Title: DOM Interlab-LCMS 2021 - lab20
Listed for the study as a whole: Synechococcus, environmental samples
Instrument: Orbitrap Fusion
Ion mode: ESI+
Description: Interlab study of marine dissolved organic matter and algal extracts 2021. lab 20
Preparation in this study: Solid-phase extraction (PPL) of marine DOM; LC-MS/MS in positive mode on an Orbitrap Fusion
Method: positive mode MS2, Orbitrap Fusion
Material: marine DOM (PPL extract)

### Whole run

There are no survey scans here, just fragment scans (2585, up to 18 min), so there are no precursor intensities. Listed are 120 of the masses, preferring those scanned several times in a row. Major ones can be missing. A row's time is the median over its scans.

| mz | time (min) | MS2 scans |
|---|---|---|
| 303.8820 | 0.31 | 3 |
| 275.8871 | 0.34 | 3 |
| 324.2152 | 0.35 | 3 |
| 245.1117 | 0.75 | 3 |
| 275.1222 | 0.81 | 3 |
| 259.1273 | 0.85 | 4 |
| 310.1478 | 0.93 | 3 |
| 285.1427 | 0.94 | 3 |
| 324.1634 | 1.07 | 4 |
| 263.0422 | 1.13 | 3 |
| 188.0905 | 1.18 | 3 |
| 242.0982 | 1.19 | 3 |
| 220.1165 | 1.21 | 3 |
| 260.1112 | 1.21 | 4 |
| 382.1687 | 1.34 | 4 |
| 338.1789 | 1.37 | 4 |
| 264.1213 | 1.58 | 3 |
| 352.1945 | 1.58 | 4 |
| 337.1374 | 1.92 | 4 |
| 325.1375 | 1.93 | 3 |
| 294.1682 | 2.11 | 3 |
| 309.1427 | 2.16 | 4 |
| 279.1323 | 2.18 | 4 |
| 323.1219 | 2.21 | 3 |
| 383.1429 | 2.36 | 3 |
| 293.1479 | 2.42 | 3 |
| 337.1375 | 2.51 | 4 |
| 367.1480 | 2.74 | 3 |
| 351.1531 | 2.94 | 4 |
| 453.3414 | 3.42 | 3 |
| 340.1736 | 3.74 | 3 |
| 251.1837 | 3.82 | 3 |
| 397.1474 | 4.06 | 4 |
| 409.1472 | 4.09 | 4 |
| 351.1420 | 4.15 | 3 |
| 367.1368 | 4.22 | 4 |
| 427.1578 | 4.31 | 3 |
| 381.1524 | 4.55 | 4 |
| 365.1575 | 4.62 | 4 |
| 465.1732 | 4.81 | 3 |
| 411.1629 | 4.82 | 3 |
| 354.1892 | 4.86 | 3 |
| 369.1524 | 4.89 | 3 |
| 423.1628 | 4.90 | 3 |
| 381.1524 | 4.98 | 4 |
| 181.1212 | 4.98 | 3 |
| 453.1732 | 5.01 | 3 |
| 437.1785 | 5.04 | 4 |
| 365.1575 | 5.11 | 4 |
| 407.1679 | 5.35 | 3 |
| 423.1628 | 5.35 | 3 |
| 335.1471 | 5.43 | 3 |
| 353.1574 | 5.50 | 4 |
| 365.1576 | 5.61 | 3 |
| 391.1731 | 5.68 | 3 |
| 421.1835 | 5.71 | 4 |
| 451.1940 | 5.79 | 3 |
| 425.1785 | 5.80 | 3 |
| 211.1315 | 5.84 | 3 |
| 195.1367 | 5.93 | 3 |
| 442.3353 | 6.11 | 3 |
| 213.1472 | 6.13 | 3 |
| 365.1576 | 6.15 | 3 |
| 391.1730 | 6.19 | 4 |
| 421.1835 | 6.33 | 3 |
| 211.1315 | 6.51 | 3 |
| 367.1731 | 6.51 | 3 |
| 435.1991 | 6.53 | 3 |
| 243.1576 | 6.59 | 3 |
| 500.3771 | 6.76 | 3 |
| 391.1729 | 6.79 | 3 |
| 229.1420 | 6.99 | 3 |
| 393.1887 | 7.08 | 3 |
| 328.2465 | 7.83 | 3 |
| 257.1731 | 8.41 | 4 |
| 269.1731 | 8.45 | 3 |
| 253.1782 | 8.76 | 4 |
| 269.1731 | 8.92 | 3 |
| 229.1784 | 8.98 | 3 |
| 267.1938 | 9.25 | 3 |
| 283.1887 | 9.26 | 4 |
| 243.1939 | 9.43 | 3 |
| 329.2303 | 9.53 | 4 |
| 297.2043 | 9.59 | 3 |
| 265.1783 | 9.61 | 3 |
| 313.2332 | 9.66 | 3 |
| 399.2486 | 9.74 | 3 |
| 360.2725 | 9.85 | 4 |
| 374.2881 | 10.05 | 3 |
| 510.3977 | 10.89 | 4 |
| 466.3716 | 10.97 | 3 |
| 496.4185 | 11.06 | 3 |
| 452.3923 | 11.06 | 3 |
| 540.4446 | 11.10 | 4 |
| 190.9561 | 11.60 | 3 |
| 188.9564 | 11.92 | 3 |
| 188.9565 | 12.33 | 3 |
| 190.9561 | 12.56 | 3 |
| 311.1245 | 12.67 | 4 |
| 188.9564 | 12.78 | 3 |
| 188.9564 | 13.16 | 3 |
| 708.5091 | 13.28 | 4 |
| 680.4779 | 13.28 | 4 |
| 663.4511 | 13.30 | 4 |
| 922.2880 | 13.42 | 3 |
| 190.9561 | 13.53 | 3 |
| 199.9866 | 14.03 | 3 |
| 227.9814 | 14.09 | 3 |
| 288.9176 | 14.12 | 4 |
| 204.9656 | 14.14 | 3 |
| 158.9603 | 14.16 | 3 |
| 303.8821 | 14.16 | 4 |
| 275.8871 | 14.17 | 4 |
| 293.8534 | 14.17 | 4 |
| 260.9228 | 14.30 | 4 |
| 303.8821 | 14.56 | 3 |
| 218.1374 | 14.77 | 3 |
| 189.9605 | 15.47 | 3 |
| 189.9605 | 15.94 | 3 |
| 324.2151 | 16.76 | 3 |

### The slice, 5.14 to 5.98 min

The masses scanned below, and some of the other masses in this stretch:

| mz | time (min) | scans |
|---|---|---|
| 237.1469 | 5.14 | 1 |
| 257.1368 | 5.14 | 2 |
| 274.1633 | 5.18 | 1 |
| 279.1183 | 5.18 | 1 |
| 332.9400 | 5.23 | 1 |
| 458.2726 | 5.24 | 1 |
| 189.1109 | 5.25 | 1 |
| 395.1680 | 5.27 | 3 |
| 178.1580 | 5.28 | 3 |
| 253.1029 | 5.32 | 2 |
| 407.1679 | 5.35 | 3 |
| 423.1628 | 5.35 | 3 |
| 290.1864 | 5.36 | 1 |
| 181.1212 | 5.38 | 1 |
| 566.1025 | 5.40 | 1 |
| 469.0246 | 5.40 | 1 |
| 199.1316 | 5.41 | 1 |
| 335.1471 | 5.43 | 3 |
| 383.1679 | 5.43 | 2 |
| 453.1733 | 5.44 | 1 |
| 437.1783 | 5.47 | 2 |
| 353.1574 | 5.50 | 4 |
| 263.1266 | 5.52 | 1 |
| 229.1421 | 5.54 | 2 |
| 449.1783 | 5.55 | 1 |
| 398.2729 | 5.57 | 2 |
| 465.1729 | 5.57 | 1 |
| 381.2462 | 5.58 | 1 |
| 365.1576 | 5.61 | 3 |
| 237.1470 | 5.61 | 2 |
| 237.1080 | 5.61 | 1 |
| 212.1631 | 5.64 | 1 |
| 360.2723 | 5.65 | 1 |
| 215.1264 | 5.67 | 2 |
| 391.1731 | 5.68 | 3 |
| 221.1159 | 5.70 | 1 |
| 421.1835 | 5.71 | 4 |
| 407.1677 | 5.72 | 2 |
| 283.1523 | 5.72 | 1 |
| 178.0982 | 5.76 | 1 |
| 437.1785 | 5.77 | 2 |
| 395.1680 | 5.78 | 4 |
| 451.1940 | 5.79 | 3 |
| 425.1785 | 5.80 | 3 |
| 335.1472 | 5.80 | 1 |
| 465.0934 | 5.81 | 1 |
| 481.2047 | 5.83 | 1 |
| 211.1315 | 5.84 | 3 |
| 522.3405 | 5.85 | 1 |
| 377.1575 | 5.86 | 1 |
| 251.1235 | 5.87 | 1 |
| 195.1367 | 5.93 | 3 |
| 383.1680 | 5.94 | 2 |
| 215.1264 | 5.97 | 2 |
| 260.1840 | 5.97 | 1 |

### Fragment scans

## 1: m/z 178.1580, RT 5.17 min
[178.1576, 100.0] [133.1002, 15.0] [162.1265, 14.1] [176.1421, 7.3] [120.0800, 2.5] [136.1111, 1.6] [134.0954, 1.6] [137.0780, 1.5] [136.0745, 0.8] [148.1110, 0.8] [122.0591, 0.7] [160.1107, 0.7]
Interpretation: C12H20N+; most likely C12H19N as [M+H]+. No structure assigned. Class: Benzene and substituted derivatives.
Peaks:
  178.1576: precursor
  162.1265: C11H16N+ loss of CH4
  148.1110: C10H14N+ loss of C2H6
  136.1111: C9H14N+ loss of C3H6
  134.0954: C9H12N+ loss of C3H8
  133.1002: C10H13+ loss of C2H7N
  120.0800: C8H10N+ loss of C4H10
Possible structures for C12H19N [M+H]+ (probability):
  31% 2,6-Diisopropylaniline, CC(C)c1cccc(C(C)C)c1N
  69% none of these

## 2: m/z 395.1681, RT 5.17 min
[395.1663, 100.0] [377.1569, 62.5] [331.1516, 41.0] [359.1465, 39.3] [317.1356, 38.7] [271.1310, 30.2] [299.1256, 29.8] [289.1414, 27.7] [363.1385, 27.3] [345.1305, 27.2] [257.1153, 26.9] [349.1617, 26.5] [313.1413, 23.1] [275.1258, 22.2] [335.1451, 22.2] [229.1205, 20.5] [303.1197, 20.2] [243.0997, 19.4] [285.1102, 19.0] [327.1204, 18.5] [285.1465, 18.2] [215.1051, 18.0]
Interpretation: C20H27O8+; most likely C20H26O8 as [M+H]+. No structure assigned.
Peaks:
  395.1663: precursor
  377.1569: C20H25O7+ loss of H2O
  359.1465: C20H23O6+ loss of 2 H2O
  349.1617: C19H25O6+ loss of CH2O2
  345.1305: C19H21O6+
  331.1516: C19H23O5+ loss of CH2O2 + H2O
  327.1204: C19H19O5+
  317.1356: C18H21O5+ loss of C2H6O3
  313.1413: C19H21O4+
  303.1197: C17H19O5+ loss of C3H8O3
  299.1256: C18H19O4+
  289.1414: C17H21O4+ loss of C3H6O4
  285.1465: C18H21O3+ loss of C2H6O5
  285.1102: C17H17O4+
  275.1258: C16H19O4+ loss of C4H8O4
  271.1310: C17H19O3+ loss of C3H8O5
  257.1153: C16H17O3+ loss of C4H10O5
  243.0997: C15H15O3+ loss of C5H12O5
  229.1205: C15H17O2+ loss of C5H10O6
  215.1051: C14H15O2+ loss of C6H12O6

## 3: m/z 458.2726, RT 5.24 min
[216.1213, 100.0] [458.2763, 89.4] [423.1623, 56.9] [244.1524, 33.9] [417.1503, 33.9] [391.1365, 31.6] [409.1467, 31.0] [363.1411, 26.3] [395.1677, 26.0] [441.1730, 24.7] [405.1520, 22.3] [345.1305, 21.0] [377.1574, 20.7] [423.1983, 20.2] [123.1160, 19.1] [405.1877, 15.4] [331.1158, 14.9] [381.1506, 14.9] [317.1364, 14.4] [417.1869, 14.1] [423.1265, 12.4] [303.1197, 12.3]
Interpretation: Small ions: 123.1160 C9H15+.

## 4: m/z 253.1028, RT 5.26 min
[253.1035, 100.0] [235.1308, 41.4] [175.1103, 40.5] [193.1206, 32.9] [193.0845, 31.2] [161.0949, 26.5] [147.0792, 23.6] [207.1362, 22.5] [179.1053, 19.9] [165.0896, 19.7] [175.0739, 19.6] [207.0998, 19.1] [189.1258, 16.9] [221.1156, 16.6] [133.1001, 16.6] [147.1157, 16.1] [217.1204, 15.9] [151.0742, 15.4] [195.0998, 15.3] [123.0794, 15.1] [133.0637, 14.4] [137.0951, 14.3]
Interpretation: C11H18NaO5+; most likely C11H18O5 as [M+Na]+. No structure assigned.
Peaks:
  253.1035: precursor
  195.0998: C11H15O3+
  193.0845: C11H13O3+
  179.1053: C11H15O2+
  175.0739: C11H11O2+
  165.0896: C10H13O2+
  161.0949: C11H13O+
  151.0742: C9H11O2+
  147.0792: C10H11O+
  137.0951: C9H13O+ loss of C2H5NaO4
  133.1001: C10H13+
  133.0637: C9H9O+
  123.0794: C8H11O+ loss of C3H7NaO4

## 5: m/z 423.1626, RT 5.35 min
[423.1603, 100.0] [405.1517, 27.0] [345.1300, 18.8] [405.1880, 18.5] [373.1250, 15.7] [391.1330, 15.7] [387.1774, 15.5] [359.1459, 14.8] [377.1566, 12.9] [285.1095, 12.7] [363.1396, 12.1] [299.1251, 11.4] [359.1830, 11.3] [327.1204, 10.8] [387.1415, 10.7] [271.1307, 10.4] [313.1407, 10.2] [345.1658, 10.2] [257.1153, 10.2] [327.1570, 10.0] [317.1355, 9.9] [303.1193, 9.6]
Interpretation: C21H27O9+; most likely C21H26O9 as [M+H]+. No structure assigned.
Peaks:
  423.1603: precursor
  405.1517: C21H25O8+ loss of H2O
  387.1415: C21H23O7+ loss of 2 H2O
  377.1566: C20H25O7+ loss of CH2O2
  373.1250: C20H21O7+
  359.1459: C20H23O6+ loss of CH2O2 + H2O
  345.1300: C19H21O6+ loss of C2H6O3
  327.1570: C20H23O4+ loss of CH4O5
  327.1204: C19H19O5+
  317.1355: C18H21O5+ loss of C3H6O4
  313.1407: C19H21O4+ loss of C2H6O5
  299.1251: C18H19O4+ loss of C3H8O5
  285.1095: C17H17O4+ loss of C4H10O5
  271.1307: C17H19O3+ loss of C4H8O6
  257.1153: C16H17O3+ loss of C5H10O6

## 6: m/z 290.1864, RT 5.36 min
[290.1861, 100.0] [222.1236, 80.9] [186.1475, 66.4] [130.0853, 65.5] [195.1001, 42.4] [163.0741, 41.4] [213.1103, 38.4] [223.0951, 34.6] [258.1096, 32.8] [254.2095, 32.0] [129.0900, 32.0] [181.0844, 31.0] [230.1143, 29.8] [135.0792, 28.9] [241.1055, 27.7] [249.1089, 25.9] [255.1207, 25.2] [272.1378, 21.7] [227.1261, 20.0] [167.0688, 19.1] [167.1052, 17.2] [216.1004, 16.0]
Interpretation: Probably not a sample metabolite as such: calcium adduct ion, CaC12H30N2O3+.

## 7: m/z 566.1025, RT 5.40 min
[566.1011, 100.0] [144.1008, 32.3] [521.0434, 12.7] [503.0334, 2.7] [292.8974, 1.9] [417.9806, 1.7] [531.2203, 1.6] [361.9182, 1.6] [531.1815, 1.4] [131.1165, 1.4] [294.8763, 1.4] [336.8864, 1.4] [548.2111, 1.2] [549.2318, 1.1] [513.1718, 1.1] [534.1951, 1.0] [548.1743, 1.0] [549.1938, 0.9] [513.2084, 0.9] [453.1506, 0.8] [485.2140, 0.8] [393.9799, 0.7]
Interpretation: Mass differences fit C2H7N to 521.0434. Small ions: 144.1008 C7H14NO2+.

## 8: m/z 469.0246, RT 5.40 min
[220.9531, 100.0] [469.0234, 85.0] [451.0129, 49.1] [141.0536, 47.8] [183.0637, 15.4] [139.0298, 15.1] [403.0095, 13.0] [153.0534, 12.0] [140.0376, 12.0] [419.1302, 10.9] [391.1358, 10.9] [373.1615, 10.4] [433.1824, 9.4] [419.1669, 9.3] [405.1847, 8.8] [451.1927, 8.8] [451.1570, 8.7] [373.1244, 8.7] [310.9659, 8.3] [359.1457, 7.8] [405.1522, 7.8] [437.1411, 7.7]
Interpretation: Mass differences fit H2O to 451.0129. Small ions: 153.0534 C8H9O3+, 141.0536 C7H9O3+. Tentative formulas, best first: C13H20NaO13P2+ 0.10.

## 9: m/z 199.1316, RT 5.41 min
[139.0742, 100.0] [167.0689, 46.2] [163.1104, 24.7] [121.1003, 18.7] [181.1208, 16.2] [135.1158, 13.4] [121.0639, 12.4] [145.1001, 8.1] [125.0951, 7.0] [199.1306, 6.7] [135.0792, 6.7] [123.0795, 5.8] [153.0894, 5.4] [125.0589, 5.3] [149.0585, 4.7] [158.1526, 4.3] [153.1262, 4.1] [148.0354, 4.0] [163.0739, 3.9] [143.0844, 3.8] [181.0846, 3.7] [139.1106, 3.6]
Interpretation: C11H19O3+; most likely C11H18O3 as [M+H]+. No structure assigned.
Peaks:
  199.1306: precursor
  181.1208: C11H17O2+ loss of H2O
  163.1104: C11H15O+ loss of 2 H2O
  153.1262: C10H17O+ loss of CH2O2
  153.0894: C9H13O2+ loss of C2H6O
  145.1001: C11H13+ loss of 3 H2O
  139.0742: C8H11O2+ loss of C3H8O
  135.1158: C10H15+ loss of CH2O2 + H2O
  135.0792: C9H11O+
  125.0951: C8H13O+ loss of C3H6O2
  125.0589: C7H9O2+ loss of C4H10O
  123.0795: C8H11O+ loss of C3H8O2
  121.1003: C9H13+ loss of C2H6O3
  121.0639: C8H9O+

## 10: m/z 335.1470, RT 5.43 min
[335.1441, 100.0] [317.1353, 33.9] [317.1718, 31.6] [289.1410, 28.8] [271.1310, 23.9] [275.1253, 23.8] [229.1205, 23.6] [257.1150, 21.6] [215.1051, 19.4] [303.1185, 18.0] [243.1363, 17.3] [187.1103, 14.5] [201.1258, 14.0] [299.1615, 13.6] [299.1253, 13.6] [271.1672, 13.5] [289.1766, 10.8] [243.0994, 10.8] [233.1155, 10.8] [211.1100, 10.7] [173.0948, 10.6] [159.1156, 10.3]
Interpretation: Mass differences fit H2O to 317.1353, CH2O2 to 289.1410, C2H4O2 to 275.1253, CH2O2 + H2O to 271.1310. Small ions: 159.1156 C12H15+.

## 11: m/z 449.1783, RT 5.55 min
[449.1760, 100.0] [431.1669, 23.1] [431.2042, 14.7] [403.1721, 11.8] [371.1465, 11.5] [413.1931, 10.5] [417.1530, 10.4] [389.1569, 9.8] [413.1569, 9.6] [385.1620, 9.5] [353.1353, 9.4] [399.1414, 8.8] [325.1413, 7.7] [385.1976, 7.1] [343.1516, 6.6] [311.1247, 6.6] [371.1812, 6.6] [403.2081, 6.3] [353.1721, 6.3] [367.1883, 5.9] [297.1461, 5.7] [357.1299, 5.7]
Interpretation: C23H29O9+; most likely C23H28O9 as [M+H]+. No structure assigned.
Peaks:
  449.1760: precursor
  431.1669: C23H27O8+ loss of H2O
  413.1569: C23H25O7+ loss of 2 H2O
  403.1721: C22H27O7+ loss of CH2O2
  399.1414: C22H23O7+
  389.1569: C21H25O7+ loss of C2H4O2
  385.1620: C22H25O6+ loss of CH2O2 + H2O
  371.1812: C22H27O5+ loss of CH2O4
  371.1465: C21H23O6+ loss of C2H6O3
  357.1299: C20H21O6+ loss of C3H8O3
  353.1721: C22H25O4+ loss of CH4O5
  353.1353: C21H21O5+
  343.1516: C20H23O5+ loss of C3H6O4
  325.1413: C20H21O4+ loss of C3H8O5
  311.1247: C19H19O4+ loss of C4H10O5
  297.1461: C19H21O3+ loss of C4H8O6

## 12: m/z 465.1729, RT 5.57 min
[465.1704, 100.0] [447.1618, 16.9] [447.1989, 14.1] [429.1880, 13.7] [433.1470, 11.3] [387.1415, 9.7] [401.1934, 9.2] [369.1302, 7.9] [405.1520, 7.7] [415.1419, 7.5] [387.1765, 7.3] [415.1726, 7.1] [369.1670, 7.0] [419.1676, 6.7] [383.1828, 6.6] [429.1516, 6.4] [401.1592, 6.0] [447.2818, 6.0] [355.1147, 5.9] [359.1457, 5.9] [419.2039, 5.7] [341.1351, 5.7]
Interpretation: C23H29O10+; most likely C23H28O10 as [M+H]+. No structure assigned.
Peaks:
  465.1704: precursor
  447.1618: C23H27O9+ loss of H2O
  433.1470: C22H25O9+ loss of CH4O
  429.1516: C23H25O8+ loss of 2 H2O
  419.1676: C22H27O8+ loss of CH2O2
  405.1520: C21H25O8+ loss of C2H4O2
  387.1765: C22H27O6+ loss of CH2O4
  387.1415: C21H23O7+ loss of C2H6O3
  369.1670: C22H25O5+ loss of CH4O5
  369.1302: C21H21O6+
  359.1457: C20H23O6+ loss of C3H6O4
  355.1147: C20H19O6+
  341.1351: C20H21O5+ loss of C3H8O5

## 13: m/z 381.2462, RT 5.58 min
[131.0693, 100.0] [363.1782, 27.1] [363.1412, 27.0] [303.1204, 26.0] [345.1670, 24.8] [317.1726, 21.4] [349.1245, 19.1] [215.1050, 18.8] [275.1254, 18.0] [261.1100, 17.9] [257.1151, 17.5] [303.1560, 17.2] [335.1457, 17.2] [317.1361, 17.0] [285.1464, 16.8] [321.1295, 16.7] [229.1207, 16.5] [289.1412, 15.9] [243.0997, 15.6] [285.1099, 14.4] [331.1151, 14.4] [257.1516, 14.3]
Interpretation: Tentative composition C18H37O8+. Another ion of the same compound would help confirm this. Much of the strong signal is not assigned to this ion.

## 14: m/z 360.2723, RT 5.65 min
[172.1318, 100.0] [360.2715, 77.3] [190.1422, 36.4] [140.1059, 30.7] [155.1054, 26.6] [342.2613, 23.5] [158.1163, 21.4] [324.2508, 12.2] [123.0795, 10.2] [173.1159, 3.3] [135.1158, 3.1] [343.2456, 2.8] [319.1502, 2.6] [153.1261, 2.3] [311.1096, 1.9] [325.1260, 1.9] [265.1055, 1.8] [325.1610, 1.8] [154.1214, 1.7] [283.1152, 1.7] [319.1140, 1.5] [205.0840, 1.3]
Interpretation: C19H38NO5+; most likely C19H37NO5 as [M+H]+. No structure assigned.
Peaks:
  360.2715: precursor
  342.2613: C19H36NO4+ loss of H2O
  324.2508: C19H34NO3+ loss of 2 H2O
  190.1422: C9H20NO3+ loss of C10H18O2
  172.1318: C9H18NO2+ loss of C10H20O3
  158.1163: C8H16NO2+
  155.1054: C9H15O2+
  140.1059: C8H14NO+
  123.0795: C8H11O+

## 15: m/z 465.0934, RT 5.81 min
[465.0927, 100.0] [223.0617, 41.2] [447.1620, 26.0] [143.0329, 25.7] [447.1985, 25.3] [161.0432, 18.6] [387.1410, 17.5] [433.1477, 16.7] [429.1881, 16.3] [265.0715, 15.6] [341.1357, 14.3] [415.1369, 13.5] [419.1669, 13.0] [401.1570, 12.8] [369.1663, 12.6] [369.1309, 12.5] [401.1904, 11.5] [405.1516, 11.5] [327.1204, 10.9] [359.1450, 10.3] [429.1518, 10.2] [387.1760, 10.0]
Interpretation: Small ions: 161.0432 C6H9O5+, 143.0329 C6H7O4+.

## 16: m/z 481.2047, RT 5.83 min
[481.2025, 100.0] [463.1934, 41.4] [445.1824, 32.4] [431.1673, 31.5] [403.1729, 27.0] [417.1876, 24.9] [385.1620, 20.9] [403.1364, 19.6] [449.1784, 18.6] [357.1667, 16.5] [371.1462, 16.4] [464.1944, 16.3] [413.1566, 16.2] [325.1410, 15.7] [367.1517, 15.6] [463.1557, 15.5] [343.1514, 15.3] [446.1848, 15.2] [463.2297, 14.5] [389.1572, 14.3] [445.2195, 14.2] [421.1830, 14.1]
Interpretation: C24H33O10+; most likely C24H32O10 as [M+H]+. No structure assigned.
Peaks:
  481.2025: precursor
  463.1934: C24H31O9+ loss of H2O
  449.1784: C23H29O9+ loss of CH4O
  445.1824: C24H29O8+ loss of 2 H2O
  431.1673: C23H27O8+
  421.1830: C22H29O8+ loss of C2H4O2
  417.1876: C23H29O7+ loss of CH2O2 + H2O
  413.1566: C23H25O7+
  403.1729: C22H27O7+ loss of C2H6O3
  403.1364: C21H23O8+
  389.1572: C21H25O7+ loss of C3H8O3
  385.1620: C22H25O6+
  371.1462: C21H23O6+
  367.1517: C22H23O5+
  357.1667: C21H25O5+ loss of C3H8O5
  343.1514: C20H23O5+ loss of C4H10O5

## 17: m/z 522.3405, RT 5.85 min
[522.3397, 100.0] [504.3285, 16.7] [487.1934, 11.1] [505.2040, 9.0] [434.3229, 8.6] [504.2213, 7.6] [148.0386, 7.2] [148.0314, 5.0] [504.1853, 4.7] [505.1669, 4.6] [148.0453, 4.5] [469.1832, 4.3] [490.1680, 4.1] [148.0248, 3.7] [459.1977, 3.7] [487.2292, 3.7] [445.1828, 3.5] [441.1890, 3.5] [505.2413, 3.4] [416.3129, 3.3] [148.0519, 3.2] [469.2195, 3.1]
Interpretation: Mass differences fit H2O to 504.3285.

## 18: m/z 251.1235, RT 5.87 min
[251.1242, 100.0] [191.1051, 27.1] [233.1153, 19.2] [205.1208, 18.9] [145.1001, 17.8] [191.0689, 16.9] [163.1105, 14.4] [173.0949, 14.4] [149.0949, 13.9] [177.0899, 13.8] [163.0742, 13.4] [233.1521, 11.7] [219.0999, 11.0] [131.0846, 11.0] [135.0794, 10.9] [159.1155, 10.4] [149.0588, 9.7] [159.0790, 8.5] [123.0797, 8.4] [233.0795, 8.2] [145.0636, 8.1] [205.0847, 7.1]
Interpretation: C12H20NaO4+; most likely C12H20O4 as [M+Na]+. No structure assigned. This scan alone may not settle the call.
Peaks:
  251.1242: precursor
  191.1051: C12H15O2+
  177.0899: C11H13O2+
  173.0949: C12H13O+
  163.1105: C11H15O+
  163.0742: C10H11O2+
  159.1155: C12H15+
  159.0790: C11H11O+
  149.0949: C10H13O+
  149.0588: C9H9O2+
  145.1001: C11H13+
  145.0636: C10H9O+
  135.0794: C9H11O+
  131.0846: C10H11+
  123.0797: C8H11O+ loss of C4H9NaO3

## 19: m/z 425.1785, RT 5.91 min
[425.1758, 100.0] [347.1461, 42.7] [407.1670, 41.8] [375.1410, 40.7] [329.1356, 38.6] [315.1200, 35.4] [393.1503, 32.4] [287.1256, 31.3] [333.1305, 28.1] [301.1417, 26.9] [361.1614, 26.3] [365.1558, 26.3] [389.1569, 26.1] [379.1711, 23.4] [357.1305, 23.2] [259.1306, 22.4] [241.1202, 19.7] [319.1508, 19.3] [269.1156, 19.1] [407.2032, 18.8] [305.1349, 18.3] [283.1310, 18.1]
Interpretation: C21H29O9+; most likely C21H28O9 as [M+H]+. No structure assigned.
Peaks:
  425.1758: precursor
  407.1670: C21H27O8+ loss of H2O
  393.1503: C20H25O8+ loss of CH4O
  389.1569: C21H25O7+ loss of 2 H2O
  379.1711: C20H27O7+ loss of CH2O2
  375.1410: C20H23O7+
  365.1558: C19H25O7+ loss of C2H4O2
  361.1614: C20H25O6+ loss of CH2O2 + H2O
  357.1305: C20H21O6+
  347.1461: C19H23O6+ loss of C2H6O3
  333.1305: C18H21O6+ loss of C3H8O3
  329.1356: C19H21O5+
  319.1508: C18H23O5+ loss of C3H6O4
  315.1200: C18H19O5+
  301.1417: C18H21O4+ loss of C3H8O5
  287.1256: C17H19O4+ loss of C4H10O5
  283.1310: C18H19O3+
  259.1306: C16H19O3+ loss of C5H10O6
  241.1202: C16H17O2+ loss of C5H12O7

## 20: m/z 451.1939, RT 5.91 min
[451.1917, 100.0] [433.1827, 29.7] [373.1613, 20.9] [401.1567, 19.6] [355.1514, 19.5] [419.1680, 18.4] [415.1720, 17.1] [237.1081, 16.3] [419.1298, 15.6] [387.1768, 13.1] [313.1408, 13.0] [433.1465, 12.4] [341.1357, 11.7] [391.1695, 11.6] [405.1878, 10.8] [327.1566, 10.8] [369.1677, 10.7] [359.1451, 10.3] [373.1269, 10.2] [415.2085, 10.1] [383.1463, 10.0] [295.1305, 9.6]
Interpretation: C23H31O9+; most likely C23H30O9 as [M+H]+. No structure assigned.
Peaks:
  451.1917: precursor
  433.1827: C23H29O8+ loss of H2O
  419.1680: C22H27O8+ loss of CH4O
  415.1720: C23H27O7+ loss of 2 H2O
  405.1878: C22H29O7+ loss of CH2O2
  401.1567: C22H25O7+
  387.1768: C22H27O6+ loss of CH2O2 + H2O
  383.1463: C22H23O6+
  373.1613: C21H25O6+ loss of C2H6O3
  369.1677: C22H25O5+
  359.1451: C20H23O6+ loss of C3H8O3
  355.1514: C21H23O5+
  341.1357: C20H21O5+
  327.1566: C20H23O4+ loss of C3H8O5
  313.1408: C19H21O4+ loss of C4H10O5

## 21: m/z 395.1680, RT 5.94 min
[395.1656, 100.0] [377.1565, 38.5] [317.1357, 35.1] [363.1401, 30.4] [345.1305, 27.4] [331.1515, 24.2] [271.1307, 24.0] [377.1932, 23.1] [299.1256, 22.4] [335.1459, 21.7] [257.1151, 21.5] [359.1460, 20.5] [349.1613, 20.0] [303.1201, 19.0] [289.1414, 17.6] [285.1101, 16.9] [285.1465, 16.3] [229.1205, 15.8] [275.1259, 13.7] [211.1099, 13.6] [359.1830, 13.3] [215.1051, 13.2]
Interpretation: C20H27O8+; most likely C20H26O8 as [M+H]+. No structure assigned.
Peaks:
  395.1656: precursor
  377.1565: C20H25O7+ loss of H2O
  363.1401: C19H23O7+ loss of CH4O
  359.1460: C20H23O6+ loss of 2 H2O
  349.1613: C19H25O6+ loss of CH2O2
  345.1305: C19H21O6+
  335.1459: C18H23O6+ loss of C2H4O2
  331.1515: C19H23O5+ loss of CH2O2 + H2O
  317.1357: C18H21O5+ loss of C2H6O3
  303.1201: C17H19O5+ loss of C3H8O3
  299.1256: C18H19O4+
  289.1414: C17H21O4+ loss of C3H6O4
  285.1465: C18H21O3+ loss of C2H6O5
  285.1101: C17H17O4+
  275.1259: C16H19O4+ loss of C4H8O4
  271.1307: C17H19O3+ loss of C3H8O5
  257.1151: C16H17O3+ loss of C4H10O5
  229.1205: C15H17O2+ loss of C5H10O6
  215.1051: C14H15O2+ loss of C6H12O6
  211.1099: C15H15O+ loss of C5H12O7

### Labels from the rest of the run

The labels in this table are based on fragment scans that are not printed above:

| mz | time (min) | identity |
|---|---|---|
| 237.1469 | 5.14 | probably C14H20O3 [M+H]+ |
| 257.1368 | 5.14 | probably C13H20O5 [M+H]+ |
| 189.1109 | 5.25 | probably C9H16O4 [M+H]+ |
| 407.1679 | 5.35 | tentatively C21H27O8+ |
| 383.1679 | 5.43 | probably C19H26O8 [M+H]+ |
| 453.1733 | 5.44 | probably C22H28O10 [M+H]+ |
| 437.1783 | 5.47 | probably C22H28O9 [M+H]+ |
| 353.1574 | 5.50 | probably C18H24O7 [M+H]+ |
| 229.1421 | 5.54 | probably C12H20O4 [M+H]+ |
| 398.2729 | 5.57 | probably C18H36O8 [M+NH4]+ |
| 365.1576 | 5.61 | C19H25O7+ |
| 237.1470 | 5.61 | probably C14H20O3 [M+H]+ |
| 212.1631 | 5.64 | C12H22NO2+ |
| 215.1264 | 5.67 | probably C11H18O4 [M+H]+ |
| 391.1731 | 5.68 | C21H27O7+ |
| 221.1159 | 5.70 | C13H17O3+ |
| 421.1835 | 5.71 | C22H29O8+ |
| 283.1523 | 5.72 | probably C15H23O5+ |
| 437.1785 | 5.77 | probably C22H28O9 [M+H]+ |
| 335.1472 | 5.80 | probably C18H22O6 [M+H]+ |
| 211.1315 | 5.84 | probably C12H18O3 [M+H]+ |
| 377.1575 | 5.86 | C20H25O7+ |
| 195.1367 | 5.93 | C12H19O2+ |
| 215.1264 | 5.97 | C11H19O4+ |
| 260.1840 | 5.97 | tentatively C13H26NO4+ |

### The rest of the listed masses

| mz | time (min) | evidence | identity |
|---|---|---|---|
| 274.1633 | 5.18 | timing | probably [M+NH4]+ of the molecule that gives 257.1368 (C13H20O5) |
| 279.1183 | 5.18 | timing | probably [M+Na]+ of the molecule that gives 257.1368 (C13H20O5) |
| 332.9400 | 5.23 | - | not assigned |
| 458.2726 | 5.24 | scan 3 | not assigned |
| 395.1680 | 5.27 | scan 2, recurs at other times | probably C20H26O8 [M+H]+ (perhaps background, or a peak's tail) |
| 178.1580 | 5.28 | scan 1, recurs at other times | probably C12H19N [M+H]+ (perhaps background, or a peak's tail) |
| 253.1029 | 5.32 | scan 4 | probably C11H18O5 [M+Na]+ |
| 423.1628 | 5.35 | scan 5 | probably C21H26O9 [M+H]+ |
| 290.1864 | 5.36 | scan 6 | probably a calcium adduct ion |
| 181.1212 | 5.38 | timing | probably [M+H-H2O]+ of the molecule that gives 199.1316 (C11H18O3) |
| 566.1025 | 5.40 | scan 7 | not assigned |
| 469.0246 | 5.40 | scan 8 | not assigned |
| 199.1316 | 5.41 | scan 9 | probably C11H18O3 [M+H]+ |
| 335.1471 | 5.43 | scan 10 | not assigned |
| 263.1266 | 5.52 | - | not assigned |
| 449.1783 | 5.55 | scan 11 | probably C23H28O9 [M+H]+ |
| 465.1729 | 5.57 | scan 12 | probably C23H28O10 [M+H]+ |
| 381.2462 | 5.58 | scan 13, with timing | probably [M+H]+ of the molecule that gives 398.2729 (C18H36O8) |
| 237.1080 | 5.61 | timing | probably [M+Na]+ of the molecule that gives 215.1264 (C11H18O4) |
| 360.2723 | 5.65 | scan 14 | probably C19H37NO5 [M+H]+ |
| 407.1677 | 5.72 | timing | probably [M+H-H2O]+ of the molecule that gives 425.1785 (C21H28O9) |
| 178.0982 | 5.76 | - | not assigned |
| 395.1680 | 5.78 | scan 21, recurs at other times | probably C20H26O8 [M+H]+ (perhaps background, or a peak's tail) |
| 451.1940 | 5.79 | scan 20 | probably C23H30O9 [M+H]+ |
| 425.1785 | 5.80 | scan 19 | probably C21H28O9 [M+H]+ |
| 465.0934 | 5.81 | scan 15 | not assigned |
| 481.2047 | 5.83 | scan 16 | probably C24H32O10 [M+H]+ |
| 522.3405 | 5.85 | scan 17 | not assigned |
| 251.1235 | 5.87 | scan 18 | probably C12H20O4 [M+Na]+ |
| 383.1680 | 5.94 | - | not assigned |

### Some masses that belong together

- At 5.14 min, 3 masses probably come from one molecule, C13H20O5: 257.1368 [M+H]+, 279.1183 [M+Na]+ and 274.1633 [M+NH4]+.
- At 5.41 min, 2 masses probably come from one molecule, C11H18O3: 199.1316 [M+H]+ and 181.1212 [M+H-H2O]+.
- At 5.57 min, 2 masses probably come from one molecule, C18H36O8: 398.2729 [M+NH4]+ and 381.2462 [M+H]+.
- At 5.67 min, 2 masses probably come from one molecule, C11H18O4: 215.1264 [M+H]+ and 237.1080 [M+Na]+.
- At 5.80 min, 2 masses probably come from one molecule, C21H28O9: 425.1785 [M+H]+ and 407.1677 [M+H-H2O]+.